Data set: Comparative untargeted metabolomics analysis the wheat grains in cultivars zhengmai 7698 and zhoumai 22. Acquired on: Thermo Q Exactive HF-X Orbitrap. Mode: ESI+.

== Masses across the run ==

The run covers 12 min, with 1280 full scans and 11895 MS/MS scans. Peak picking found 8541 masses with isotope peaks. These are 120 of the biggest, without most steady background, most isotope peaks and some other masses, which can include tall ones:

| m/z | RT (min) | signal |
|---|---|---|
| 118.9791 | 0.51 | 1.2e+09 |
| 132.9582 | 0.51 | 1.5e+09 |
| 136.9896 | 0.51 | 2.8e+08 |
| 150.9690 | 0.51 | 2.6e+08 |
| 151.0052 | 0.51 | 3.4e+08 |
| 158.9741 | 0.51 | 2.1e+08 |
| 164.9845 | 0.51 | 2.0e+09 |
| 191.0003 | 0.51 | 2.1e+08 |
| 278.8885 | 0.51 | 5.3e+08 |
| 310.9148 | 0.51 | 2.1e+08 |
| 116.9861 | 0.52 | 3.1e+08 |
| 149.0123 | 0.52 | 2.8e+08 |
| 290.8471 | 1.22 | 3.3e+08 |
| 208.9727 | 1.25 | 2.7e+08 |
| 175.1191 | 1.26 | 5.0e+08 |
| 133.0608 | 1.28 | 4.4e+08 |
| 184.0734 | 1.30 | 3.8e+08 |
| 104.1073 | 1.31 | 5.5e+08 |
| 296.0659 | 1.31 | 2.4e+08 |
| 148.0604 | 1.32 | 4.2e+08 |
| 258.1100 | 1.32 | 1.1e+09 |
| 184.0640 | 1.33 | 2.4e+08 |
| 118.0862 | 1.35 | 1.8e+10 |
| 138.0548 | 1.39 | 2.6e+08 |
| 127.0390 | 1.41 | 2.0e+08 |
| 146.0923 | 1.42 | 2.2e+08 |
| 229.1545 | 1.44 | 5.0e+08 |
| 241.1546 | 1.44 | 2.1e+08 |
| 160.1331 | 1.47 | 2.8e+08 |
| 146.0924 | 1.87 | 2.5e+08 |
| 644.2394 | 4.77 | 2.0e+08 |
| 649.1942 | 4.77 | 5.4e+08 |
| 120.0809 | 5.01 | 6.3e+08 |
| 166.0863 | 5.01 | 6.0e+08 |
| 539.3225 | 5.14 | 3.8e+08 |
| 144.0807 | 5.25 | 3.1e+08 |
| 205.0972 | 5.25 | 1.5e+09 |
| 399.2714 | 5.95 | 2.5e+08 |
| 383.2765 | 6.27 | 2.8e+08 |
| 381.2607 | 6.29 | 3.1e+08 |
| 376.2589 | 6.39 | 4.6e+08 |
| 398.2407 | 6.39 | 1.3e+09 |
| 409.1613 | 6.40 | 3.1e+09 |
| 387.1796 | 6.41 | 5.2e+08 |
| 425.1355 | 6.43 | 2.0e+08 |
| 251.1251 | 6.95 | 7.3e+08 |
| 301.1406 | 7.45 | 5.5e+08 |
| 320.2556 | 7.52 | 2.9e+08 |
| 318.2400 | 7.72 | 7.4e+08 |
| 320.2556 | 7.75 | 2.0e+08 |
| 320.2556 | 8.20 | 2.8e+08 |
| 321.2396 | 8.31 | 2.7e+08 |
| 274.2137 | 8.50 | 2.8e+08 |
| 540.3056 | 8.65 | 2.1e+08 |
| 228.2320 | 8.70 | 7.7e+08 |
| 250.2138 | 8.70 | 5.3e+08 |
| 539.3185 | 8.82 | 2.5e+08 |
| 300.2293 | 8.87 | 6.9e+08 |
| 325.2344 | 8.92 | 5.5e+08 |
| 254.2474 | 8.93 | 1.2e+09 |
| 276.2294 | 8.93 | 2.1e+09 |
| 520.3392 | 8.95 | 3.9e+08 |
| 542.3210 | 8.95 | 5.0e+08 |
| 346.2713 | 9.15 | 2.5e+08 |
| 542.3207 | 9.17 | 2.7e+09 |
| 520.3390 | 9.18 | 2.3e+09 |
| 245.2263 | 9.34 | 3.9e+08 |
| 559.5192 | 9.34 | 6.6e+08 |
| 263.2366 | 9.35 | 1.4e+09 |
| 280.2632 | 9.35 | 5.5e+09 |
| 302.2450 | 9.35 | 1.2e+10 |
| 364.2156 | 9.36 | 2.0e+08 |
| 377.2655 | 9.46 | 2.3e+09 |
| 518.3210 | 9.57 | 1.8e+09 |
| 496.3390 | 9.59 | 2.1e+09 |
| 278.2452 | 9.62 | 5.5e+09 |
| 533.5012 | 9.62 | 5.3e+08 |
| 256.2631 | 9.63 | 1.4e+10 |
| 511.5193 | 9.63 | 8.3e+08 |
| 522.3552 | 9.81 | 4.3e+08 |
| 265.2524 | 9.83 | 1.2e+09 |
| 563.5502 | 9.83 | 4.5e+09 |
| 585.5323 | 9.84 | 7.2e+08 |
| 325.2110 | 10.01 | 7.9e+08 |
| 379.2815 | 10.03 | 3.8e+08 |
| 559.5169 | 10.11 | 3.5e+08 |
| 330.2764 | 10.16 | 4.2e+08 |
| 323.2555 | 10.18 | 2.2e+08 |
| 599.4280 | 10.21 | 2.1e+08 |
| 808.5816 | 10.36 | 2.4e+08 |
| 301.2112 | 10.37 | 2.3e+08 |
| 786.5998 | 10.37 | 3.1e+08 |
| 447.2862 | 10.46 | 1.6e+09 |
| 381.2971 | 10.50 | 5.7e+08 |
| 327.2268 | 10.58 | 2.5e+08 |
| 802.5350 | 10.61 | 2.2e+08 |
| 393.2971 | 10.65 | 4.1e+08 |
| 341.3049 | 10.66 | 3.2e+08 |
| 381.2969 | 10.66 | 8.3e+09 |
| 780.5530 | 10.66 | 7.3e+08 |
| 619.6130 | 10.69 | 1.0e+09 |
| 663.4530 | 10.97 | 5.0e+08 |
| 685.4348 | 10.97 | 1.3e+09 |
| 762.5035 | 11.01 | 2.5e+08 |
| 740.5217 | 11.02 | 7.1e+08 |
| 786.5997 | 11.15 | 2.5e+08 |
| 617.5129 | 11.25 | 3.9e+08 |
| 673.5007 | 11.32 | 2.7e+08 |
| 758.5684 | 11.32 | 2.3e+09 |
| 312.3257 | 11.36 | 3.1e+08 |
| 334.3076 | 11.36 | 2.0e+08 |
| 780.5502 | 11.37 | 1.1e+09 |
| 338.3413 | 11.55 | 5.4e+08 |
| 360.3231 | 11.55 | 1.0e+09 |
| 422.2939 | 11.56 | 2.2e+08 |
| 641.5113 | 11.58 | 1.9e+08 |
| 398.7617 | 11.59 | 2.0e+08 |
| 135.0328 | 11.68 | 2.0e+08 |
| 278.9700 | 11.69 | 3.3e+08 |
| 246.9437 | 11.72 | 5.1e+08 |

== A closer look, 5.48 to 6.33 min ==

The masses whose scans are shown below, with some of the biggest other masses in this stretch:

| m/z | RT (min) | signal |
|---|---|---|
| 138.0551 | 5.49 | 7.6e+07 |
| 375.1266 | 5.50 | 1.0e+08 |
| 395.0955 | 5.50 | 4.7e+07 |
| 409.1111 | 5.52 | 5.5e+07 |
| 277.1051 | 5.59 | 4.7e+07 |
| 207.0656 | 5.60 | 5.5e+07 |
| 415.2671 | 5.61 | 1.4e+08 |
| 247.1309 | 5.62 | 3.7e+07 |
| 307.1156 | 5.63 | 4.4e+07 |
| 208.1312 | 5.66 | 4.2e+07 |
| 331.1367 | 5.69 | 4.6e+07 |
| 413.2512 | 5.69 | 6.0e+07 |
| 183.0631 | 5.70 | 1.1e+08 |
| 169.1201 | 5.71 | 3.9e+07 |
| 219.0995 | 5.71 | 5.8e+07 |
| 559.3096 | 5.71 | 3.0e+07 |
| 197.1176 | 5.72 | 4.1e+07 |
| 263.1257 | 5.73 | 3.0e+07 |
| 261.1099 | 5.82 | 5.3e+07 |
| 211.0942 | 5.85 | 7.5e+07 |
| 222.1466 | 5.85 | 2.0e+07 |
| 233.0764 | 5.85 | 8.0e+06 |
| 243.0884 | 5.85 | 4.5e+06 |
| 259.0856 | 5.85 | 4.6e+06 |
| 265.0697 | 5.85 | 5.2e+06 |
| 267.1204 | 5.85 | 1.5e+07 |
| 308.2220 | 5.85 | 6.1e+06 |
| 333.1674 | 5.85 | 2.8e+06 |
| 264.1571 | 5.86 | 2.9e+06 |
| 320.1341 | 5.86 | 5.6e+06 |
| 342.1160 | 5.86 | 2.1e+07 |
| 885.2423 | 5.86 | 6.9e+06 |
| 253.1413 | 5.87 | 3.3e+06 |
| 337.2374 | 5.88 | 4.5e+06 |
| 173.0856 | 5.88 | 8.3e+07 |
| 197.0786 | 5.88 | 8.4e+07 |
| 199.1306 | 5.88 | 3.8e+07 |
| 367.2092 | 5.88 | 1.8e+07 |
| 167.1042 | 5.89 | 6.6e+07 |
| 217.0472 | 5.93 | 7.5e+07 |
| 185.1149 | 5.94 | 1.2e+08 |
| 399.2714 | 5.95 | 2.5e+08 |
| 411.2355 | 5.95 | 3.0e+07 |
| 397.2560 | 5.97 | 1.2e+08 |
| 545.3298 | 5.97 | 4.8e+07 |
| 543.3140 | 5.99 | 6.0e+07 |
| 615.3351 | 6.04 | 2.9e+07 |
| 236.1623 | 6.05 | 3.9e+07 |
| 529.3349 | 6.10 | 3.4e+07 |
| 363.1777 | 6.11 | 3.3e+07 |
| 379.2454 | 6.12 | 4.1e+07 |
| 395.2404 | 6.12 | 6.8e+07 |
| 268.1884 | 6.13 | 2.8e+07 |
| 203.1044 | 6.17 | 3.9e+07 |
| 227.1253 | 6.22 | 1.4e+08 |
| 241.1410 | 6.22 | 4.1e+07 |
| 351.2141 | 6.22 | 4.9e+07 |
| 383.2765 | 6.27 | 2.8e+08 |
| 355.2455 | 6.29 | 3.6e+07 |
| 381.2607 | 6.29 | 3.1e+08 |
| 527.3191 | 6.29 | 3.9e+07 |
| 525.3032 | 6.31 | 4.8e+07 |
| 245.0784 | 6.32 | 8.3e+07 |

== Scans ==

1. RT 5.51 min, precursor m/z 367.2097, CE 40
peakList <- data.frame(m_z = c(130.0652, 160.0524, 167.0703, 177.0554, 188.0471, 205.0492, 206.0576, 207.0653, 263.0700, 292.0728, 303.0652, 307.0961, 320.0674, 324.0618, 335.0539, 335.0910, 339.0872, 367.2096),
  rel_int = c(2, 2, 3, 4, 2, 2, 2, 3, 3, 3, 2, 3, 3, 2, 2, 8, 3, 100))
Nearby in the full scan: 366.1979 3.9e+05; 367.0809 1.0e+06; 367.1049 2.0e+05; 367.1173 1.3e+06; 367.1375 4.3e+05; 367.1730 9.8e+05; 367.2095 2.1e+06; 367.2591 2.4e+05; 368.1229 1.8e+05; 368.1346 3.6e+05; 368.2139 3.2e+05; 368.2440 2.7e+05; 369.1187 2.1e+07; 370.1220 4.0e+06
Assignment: Small ions: 130.0652 C9H8N+. The spectrum may be mixed.

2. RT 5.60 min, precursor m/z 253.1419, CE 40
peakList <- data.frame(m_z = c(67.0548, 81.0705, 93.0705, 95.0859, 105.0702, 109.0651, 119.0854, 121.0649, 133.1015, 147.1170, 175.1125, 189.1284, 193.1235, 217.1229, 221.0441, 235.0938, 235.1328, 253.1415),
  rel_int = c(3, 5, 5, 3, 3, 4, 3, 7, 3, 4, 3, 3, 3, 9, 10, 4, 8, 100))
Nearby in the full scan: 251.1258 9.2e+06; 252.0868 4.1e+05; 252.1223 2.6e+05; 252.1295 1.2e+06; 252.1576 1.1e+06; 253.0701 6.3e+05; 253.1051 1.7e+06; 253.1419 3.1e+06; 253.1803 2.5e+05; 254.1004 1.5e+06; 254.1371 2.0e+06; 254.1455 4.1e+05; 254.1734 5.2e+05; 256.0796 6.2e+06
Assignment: Mass differences fit H2O to 235.1328. Small ions: 147.1170 C11H15+, 109.0651 C7H9O+, 105.0702 C8H9+, 95.0859 C7H11+, 81.0705 C6H9+.

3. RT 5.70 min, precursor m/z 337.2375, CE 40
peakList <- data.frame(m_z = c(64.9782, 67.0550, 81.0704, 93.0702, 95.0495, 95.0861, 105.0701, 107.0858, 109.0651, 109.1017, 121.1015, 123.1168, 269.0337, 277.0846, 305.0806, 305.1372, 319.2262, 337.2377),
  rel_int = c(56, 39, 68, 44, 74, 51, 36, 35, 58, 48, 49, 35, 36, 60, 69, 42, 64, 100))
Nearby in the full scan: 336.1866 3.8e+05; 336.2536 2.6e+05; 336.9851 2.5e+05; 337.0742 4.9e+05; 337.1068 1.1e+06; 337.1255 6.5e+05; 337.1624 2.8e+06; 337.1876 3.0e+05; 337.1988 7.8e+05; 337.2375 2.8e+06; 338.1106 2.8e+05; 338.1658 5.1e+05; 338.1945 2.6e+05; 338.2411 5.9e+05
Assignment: Ion formula C20H33O4+; adduct and structure open.

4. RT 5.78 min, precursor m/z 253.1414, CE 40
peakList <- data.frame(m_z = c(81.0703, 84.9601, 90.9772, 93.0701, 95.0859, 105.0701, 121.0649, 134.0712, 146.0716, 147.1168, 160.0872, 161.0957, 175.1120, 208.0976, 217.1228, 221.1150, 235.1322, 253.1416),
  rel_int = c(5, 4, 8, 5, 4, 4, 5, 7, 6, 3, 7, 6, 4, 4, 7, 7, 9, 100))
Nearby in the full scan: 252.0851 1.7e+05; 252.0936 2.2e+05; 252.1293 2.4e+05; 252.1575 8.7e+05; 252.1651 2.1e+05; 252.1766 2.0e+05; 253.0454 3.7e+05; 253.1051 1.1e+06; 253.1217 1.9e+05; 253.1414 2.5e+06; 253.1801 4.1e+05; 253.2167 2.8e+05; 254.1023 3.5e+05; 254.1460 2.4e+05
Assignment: Mass differences fit H2O to 235.1322, CH4O to 221.1150. Likely formula C12H22O4 ([M+Na]+, ion C12H22NaO4+). A better scan would help confirm this. The spectrum may be mixed.

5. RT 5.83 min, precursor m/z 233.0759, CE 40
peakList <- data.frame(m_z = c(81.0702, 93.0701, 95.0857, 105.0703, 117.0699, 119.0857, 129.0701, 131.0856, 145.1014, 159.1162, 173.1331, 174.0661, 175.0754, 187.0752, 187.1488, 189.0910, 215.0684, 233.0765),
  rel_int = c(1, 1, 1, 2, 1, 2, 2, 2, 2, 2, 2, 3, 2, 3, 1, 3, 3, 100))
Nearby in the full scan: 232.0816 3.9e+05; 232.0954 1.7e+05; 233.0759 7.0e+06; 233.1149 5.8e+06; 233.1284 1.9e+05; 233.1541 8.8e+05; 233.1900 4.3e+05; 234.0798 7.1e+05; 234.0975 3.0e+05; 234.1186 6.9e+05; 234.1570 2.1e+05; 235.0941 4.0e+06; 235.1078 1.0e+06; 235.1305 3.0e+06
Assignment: Small ions: 145.1014 C11H13+, 131.0856 C10H11+, 129.0701 C10H9+, 119.0857 C9H11+, 105.0703 C8H9+. The spectrum may be mixed.

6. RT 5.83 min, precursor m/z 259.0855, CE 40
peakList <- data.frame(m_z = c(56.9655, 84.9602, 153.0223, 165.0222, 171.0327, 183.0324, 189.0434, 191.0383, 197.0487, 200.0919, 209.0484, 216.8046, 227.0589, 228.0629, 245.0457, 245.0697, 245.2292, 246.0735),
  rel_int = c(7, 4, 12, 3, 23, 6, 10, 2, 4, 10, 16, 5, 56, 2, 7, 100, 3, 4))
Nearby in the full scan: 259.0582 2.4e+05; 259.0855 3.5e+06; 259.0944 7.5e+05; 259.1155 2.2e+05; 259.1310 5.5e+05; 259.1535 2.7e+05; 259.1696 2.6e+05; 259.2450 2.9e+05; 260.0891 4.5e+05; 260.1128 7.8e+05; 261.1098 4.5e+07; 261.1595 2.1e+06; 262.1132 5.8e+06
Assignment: Reads as metal adduct ion.

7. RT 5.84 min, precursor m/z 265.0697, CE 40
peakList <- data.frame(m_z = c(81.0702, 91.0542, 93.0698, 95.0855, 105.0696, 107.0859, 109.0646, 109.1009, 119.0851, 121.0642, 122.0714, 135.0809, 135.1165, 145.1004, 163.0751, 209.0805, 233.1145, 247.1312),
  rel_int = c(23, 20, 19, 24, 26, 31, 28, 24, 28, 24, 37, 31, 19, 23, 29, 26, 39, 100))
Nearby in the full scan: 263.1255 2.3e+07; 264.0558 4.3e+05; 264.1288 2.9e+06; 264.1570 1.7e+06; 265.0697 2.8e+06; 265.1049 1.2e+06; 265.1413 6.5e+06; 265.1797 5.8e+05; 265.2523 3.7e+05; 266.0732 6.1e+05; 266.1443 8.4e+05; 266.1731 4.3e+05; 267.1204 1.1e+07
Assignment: Ion formula C12H10N4NaO2+; adduct and structure open. Another ion of the same compound would help confirm this. The spectrum may be mixed.

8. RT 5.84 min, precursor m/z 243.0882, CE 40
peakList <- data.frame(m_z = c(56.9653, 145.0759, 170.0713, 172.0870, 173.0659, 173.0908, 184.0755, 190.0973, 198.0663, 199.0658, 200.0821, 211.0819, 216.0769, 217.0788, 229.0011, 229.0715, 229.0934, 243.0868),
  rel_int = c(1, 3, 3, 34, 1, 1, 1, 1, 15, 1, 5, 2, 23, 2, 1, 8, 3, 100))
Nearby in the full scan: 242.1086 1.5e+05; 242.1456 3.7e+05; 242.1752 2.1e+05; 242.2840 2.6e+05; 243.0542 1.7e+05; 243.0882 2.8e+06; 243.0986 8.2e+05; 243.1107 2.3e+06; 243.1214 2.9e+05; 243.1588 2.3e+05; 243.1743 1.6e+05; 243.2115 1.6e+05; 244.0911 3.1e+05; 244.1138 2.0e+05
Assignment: [M+H]+ of C12H10N4O2. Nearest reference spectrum lumichrome, Cc1cc2nc3[nH]c(=O)[nH]c(=O)c3nc2cc1C; the fit is partial, so an isomer is as likely. (Pteridines and derivatives)

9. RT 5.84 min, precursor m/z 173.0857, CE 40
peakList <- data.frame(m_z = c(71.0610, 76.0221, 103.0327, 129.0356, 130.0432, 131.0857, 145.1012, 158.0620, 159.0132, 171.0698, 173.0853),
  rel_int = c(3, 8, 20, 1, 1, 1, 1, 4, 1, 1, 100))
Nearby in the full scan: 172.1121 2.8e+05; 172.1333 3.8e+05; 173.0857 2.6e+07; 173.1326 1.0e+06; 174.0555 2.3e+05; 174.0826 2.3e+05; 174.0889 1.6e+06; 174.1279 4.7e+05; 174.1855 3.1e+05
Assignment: Likely 3-N,3-N,5-N,5-N-tetramethyl-1,2,4-thiadiazole-3,5-diamine, CN(C)c1nsc(N(C)C)n1 (C6H12N4S, [M+H]+). Likely class: Organonitrogen compounds.
Ranked candidates for C6H12N4S [M+H]+: 3-N,3-N,5-N,5-N-tetramethyl-1,2,4-thiadiazole-3,5-diamine, CN(C)c1nsc(N(C)C)n1, p=75%; none of these, p=25%

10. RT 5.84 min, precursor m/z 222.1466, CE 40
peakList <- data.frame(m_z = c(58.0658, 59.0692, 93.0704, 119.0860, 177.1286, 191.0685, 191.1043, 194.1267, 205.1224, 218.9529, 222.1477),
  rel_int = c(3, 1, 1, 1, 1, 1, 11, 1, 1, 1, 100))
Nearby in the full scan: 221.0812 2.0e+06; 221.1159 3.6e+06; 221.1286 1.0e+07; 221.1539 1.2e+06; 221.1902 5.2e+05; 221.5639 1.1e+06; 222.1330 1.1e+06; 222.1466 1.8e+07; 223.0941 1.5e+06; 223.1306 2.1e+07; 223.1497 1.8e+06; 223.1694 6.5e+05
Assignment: Mass differences fit CH5N to 191.1043. Tentative composition C11H21NNaO2+.

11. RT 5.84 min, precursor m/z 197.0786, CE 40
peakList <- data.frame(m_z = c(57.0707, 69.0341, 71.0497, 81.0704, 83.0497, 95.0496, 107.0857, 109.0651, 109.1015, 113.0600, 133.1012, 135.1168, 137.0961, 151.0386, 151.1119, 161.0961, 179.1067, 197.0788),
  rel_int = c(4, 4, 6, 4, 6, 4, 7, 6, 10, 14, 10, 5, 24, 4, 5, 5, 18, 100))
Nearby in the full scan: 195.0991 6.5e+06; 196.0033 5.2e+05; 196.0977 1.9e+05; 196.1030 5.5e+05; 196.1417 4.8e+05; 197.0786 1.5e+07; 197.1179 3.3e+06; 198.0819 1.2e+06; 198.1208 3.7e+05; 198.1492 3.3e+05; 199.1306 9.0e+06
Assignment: Tentative composition C8H14NaO4+.

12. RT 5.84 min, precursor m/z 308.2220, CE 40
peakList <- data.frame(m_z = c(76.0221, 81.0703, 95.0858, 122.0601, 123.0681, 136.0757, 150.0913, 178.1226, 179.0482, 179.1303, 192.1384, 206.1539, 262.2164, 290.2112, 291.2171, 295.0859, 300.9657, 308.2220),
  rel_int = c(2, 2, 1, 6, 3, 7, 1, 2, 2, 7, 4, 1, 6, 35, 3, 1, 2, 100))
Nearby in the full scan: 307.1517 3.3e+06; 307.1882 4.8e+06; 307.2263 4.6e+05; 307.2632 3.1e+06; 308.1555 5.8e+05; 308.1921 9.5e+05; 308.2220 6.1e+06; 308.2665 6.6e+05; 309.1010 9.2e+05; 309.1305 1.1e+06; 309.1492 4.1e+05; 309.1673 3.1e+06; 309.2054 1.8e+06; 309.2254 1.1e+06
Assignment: Likely formula C18H29NO3 ([M+H]+, ion C18H30NO3+). Likely class: Pyridines and derivatives.
Ranked candidates for C18H29NO3 [M+H]+: 1-hydroxy-12-(5-hydroxy-6-methylpyridin-2-yl)dodecan-6-one, Cc1nc(CCCCCCC(=O)CCCCCO)ccc1O, p=7%; CCCCCc1nc(CCCCCCCC(=O)O)ccc1O (in silico), p=6%; none of these, p=87%

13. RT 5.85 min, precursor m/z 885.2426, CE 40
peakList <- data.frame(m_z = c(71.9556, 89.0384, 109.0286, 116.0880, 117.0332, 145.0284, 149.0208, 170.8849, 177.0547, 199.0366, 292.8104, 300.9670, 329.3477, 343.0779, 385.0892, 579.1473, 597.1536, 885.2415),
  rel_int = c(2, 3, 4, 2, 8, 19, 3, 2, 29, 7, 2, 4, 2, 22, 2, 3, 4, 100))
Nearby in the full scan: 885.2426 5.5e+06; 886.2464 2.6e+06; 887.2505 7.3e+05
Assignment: Tentatively COc1cc(C=CC(=O)OCC2OC(COC(C)=O)(OC3OC(COC(C)=O)C(OC(C)=O)C(O)C3OC(C)=O)C(OC(=O)C=Cc3ccc(O)c(OC)c3)C2O)ccc1O or a related isomer (C40H46O21, [M+Na]+). Likely class: Carboxylic acids and derivatives.

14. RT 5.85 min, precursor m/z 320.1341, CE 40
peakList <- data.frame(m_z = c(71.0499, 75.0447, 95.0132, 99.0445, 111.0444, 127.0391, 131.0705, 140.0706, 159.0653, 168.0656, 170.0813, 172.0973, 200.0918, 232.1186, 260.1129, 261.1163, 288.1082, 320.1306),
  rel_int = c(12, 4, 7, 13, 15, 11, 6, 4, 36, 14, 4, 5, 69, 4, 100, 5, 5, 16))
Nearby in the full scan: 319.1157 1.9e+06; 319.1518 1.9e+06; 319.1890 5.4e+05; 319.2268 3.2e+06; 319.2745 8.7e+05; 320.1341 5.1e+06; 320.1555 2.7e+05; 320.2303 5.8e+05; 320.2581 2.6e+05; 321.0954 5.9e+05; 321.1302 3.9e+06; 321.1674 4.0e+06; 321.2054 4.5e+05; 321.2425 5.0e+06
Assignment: Ion formula C13H22NO8+; adduct and structure open. Likely class: Carboxylic acids and derivatives.

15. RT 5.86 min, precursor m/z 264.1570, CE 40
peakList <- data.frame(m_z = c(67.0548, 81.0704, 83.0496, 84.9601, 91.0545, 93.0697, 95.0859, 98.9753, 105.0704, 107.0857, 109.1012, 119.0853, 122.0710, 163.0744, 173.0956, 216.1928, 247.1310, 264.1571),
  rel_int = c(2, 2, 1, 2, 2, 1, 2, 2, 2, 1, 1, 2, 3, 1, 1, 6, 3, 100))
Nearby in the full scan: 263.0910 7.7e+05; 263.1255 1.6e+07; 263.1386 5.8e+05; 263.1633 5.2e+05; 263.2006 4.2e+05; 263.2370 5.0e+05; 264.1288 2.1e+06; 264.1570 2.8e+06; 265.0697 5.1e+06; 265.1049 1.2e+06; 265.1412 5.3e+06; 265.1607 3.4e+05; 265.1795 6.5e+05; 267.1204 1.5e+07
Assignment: Mass differences fit NH3 to 247.1310. Ion formula C13H23NNaO3+; adduct and structure open. Another ion of the same compound would help confirm this.

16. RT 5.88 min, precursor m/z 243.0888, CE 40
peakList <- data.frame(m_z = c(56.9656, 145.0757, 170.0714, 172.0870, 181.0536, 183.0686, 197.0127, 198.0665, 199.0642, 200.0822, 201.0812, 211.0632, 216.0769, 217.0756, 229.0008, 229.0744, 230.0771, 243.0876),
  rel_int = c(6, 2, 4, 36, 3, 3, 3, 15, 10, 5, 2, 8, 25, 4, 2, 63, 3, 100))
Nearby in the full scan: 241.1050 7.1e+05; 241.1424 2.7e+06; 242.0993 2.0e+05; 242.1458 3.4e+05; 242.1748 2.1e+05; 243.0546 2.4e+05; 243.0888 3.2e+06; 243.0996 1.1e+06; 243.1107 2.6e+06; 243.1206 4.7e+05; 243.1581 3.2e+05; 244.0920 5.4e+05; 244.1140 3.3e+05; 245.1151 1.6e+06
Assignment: Ion formula C12H11N4O2+; adduct and structure open. A better scan would help confirm this. The spectrum may be mixed.

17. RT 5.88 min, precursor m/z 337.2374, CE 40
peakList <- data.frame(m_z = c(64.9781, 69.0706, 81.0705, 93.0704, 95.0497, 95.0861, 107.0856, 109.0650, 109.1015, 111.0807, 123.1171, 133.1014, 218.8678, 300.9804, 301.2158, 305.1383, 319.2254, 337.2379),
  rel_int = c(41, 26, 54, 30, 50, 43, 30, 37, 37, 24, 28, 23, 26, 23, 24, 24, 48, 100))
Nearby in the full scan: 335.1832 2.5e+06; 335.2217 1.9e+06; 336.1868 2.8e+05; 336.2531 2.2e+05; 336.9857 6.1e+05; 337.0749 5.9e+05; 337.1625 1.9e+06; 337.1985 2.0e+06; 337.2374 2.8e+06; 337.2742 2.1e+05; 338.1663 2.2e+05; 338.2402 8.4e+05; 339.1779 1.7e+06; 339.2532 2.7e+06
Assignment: Ion formula C20H33O4+; adduct and structure open.

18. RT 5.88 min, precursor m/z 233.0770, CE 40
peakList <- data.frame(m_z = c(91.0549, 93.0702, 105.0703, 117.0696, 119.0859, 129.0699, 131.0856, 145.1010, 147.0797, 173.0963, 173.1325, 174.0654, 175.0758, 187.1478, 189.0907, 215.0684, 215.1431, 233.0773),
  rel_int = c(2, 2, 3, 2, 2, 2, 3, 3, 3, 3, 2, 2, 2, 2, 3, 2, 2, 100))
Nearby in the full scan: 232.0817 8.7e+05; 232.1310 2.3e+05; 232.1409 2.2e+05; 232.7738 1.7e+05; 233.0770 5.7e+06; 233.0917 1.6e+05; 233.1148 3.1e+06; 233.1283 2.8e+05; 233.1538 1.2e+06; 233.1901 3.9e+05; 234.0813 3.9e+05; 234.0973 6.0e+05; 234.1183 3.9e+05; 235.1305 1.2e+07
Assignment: Small ions: 131.0856 C10H11+, 119.0859 C9H11+, 105.0703 C8H9+, 93.0702 C7H9+, 91.0549 C7H7+.

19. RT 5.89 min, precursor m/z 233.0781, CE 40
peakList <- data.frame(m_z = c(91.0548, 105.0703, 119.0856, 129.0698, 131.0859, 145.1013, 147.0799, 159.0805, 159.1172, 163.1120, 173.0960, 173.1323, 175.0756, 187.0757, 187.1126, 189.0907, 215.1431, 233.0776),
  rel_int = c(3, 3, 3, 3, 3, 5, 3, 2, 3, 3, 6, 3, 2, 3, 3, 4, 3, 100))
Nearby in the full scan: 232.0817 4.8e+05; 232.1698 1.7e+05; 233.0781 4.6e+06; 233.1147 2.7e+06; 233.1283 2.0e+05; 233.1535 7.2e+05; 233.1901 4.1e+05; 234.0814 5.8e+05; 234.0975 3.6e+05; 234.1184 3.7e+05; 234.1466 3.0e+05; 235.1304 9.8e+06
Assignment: Likely formula C11H14O4 ([M+Na]+, ion C11H14NaO4+). A better scan would help confirm this.

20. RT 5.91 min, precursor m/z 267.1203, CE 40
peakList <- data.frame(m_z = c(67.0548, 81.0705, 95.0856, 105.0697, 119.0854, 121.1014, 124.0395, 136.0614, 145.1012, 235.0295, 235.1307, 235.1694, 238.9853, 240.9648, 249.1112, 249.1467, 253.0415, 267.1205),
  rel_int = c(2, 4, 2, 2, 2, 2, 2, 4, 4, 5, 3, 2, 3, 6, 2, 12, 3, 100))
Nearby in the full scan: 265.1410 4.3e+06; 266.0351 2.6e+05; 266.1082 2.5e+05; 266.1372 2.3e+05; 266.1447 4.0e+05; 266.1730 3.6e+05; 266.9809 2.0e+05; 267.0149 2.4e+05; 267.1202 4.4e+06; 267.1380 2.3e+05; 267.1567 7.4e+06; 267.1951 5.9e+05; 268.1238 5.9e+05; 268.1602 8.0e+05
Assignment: Likely formula C12H20O5 ([M+Na]+, ion C12H20NaO5+). The spectrum may be mixed.

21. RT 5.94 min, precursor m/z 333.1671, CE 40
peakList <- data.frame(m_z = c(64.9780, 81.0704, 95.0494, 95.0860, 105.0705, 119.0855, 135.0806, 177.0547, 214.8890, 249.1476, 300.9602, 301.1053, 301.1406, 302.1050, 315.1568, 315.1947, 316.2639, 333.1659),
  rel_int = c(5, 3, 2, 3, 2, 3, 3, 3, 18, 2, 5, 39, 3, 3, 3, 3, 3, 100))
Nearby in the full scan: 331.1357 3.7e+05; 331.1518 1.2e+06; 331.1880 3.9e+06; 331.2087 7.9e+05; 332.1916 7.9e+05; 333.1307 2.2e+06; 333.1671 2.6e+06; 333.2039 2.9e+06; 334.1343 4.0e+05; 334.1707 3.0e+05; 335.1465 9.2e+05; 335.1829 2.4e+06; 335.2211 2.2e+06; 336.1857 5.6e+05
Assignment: Small ions: 119.0855 C9H11+, 105.0705 C8H9+, 95.0860 C7H11+, 95.0494 C6H7O+, 81.0704 C6H9+. The spectrum may be mixed.

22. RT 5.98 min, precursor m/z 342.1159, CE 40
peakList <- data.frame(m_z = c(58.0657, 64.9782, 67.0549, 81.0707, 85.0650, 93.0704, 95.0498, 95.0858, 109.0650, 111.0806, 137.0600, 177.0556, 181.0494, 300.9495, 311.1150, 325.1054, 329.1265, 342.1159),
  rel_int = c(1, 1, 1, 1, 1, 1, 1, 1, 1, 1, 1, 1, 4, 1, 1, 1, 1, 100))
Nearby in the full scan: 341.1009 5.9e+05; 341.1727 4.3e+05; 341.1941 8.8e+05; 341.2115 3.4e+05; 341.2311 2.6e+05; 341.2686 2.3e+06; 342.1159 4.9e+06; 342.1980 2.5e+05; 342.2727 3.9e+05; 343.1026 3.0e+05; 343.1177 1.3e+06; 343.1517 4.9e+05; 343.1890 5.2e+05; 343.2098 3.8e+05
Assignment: Likely formula C13H21NO8 ([M+Na]+, ion C13H21NNaO8+). Another ion of the same compound would help confirm this.

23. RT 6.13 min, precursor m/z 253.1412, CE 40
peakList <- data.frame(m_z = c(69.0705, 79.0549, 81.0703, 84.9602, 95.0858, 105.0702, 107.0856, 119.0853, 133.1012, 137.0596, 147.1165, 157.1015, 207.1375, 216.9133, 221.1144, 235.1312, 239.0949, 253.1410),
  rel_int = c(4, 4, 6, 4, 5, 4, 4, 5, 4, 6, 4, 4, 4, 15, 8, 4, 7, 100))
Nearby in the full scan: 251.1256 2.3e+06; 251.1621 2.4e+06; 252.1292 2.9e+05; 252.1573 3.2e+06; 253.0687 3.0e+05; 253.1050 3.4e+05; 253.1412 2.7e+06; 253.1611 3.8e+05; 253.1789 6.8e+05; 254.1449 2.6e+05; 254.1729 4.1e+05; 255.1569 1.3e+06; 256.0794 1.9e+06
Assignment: Mass differences fit H2O to 235.1312, CH4O to 221.1144. Likely formula C12H22O4 ([M+Na]+, ion C12H22NaO4+). A better scan would help confirm this.

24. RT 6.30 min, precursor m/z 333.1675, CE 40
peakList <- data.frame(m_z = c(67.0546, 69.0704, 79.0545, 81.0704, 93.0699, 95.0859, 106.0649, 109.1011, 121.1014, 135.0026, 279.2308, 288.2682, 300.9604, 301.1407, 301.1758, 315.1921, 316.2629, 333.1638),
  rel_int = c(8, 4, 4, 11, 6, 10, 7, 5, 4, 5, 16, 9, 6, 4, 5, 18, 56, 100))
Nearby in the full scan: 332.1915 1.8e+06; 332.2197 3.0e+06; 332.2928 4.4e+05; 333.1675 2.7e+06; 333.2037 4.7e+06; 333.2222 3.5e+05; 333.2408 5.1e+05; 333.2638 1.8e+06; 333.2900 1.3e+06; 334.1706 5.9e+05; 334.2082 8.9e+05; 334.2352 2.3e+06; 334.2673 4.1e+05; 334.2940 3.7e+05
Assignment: Likely formula C17H26O5 ([M+Na]+, ion C17H26NaO5+). The spectrum may be mixed.

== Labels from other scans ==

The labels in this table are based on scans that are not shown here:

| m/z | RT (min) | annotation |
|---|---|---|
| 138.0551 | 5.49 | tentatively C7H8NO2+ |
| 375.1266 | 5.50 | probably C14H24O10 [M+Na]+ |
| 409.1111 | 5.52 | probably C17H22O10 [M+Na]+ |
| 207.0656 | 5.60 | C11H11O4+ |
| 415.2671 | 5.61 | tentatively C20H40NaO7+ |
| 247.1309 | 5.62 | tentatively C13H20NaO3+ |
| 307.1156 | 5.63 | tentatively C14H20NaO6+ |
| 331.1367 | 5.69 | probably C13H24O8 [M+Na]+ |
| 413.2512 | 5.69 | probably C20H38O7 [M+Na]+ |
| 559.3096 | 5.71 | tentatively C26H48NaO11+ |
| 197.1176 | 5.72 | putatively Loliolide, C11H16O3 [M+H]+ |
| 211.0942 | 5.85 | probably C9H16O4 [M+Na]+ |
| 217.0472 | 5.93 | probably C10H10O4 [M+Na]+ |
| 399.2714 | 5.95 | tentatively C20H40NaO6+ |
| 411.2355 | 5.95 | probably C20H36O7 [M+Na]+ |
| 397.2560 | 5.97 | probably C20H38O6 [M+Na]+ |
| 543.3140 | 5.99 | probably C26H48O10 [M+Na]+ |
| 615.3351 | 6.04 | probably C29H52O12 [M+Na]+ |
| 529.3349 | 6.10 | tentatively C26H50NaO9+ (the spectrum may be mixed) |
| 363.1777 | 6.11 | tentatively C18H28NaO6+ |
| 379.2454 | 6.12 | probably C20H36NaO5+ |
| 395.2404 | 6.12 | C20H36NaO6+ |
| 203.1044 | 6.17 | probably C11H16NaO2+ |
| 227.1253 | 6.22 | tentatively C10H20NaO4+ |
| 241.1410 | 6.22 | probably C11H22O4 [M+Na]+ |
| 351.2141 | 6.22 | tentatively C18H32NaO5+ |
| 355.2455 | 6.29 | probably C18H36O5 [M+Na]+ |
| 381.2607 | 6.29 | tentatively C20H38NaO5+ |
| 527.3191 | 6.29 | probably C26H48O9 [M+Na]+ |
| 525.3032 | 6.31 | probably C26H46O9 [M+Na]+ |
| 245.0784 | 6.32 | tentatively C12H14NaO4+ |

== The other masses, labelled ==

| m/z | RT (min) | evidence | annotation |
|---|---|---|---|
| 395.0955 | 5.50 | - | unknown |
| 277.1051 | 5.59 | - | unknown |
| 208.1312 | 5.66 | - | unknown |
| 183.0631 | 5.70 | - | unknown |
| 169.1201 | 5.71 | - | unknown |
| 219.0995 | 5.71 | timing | probably [M+Na]+ of the molecule that gives 197.1176 (putatively Loliolide) |
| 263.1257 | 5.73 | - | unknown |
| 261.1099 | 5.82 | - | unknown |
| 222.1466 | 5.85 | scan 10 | tentatively C11H21NNaO2+ |
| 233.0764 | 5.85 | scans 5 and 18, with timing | probably [M+2Na-H]+ of the molecule that gives 211.0942 (C9H16O4) |
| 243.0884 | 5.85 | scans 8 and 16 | tentatively lumichrome or an isomer, C12H10N4O2 [M+H]+ |
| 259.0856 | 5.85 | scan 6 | probably a metal adduct ion |
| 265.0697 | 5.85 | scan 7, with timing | probably [M+Na]+ of the molecule that gives 243.0884 (tentatively lumichrome or an isomer) |
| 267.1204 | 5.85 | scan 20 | probably C12H20O5 [M+Na]+ (the spectrum may be mixed) |
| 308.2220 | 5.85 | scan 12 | probably C18H29NO3 [M+H]+ |
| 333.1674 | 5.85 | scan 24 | probably C17H26O5 [M+Na]+ (the spectrum may be mixed) |
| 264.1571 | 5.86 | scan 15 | probably C13H23NNaO3+ |
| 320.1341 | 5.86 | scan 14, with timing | probably [M+H]+ of the molecule that gives 342.1160 (C13H21NO8) |
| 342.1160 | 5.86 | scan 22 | probably C13H21NO8 [M+Na]+ |
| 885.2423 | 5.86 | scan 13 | tentatively COc1cc(C=CC(=O)OCC2OC(COC(C)=O)(OC3OC(COC(C)=O)C(OC(C)=O)C(O)C3OC(C)=O)C(OC(=O)C=Cc3ccc(O)c(OC)c3)C2O)ccc1O or an isomer, C40H46O21 [M+Na]+ |
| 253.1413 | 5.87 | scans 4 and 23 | probably C12H22O4 [M+Na]+ (the spectrum may be mixed) |
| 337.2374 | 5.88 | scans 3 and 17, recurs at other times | C20H33O4+ (perhaps background, or a peak's tail) |
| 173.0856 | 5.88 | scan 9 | likely 3-N,3-N,5-N,5-N-tetramethyl-1,2,4-thiadiazole-3,5-diamine, C6H12N4S [M+H]+ |
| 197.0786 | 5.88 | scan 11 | tentatively C8H14NaO4+ |
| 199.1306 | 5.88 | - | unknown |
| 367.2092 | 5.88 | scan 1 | unknown |
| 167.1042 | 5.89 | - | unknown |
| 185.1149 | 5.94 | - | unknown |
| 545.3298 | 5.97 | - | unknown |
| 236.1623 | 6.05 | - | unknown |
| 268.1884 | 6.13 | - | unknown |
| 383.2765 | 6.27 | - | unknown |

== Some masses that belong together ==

- At 5.72 min, 2 masses probably come from one molecule, putatively Loliolide (C11H16O3): 197.1176 [M+H]+ and 219.0995 [M+Na]+.
- At 5.85 min, 2 masses probably come from one molecule, tentatively lumichrome or an isomer (C12H10N4O2): 243.0884 [M+H]+ and 265.0697 [M+Na]+.
- At 5.85 min, 2 masses probably come from one molecule, C9H16O4: 211.0942 [M+Na]+ and 233.0764 [M+2Na-H]+.
- At 5.86 min, 2 masses probably come from one molecule, C13H21NO8: 342.1160 [M+Na]+ and 320.1341 [M+H]+.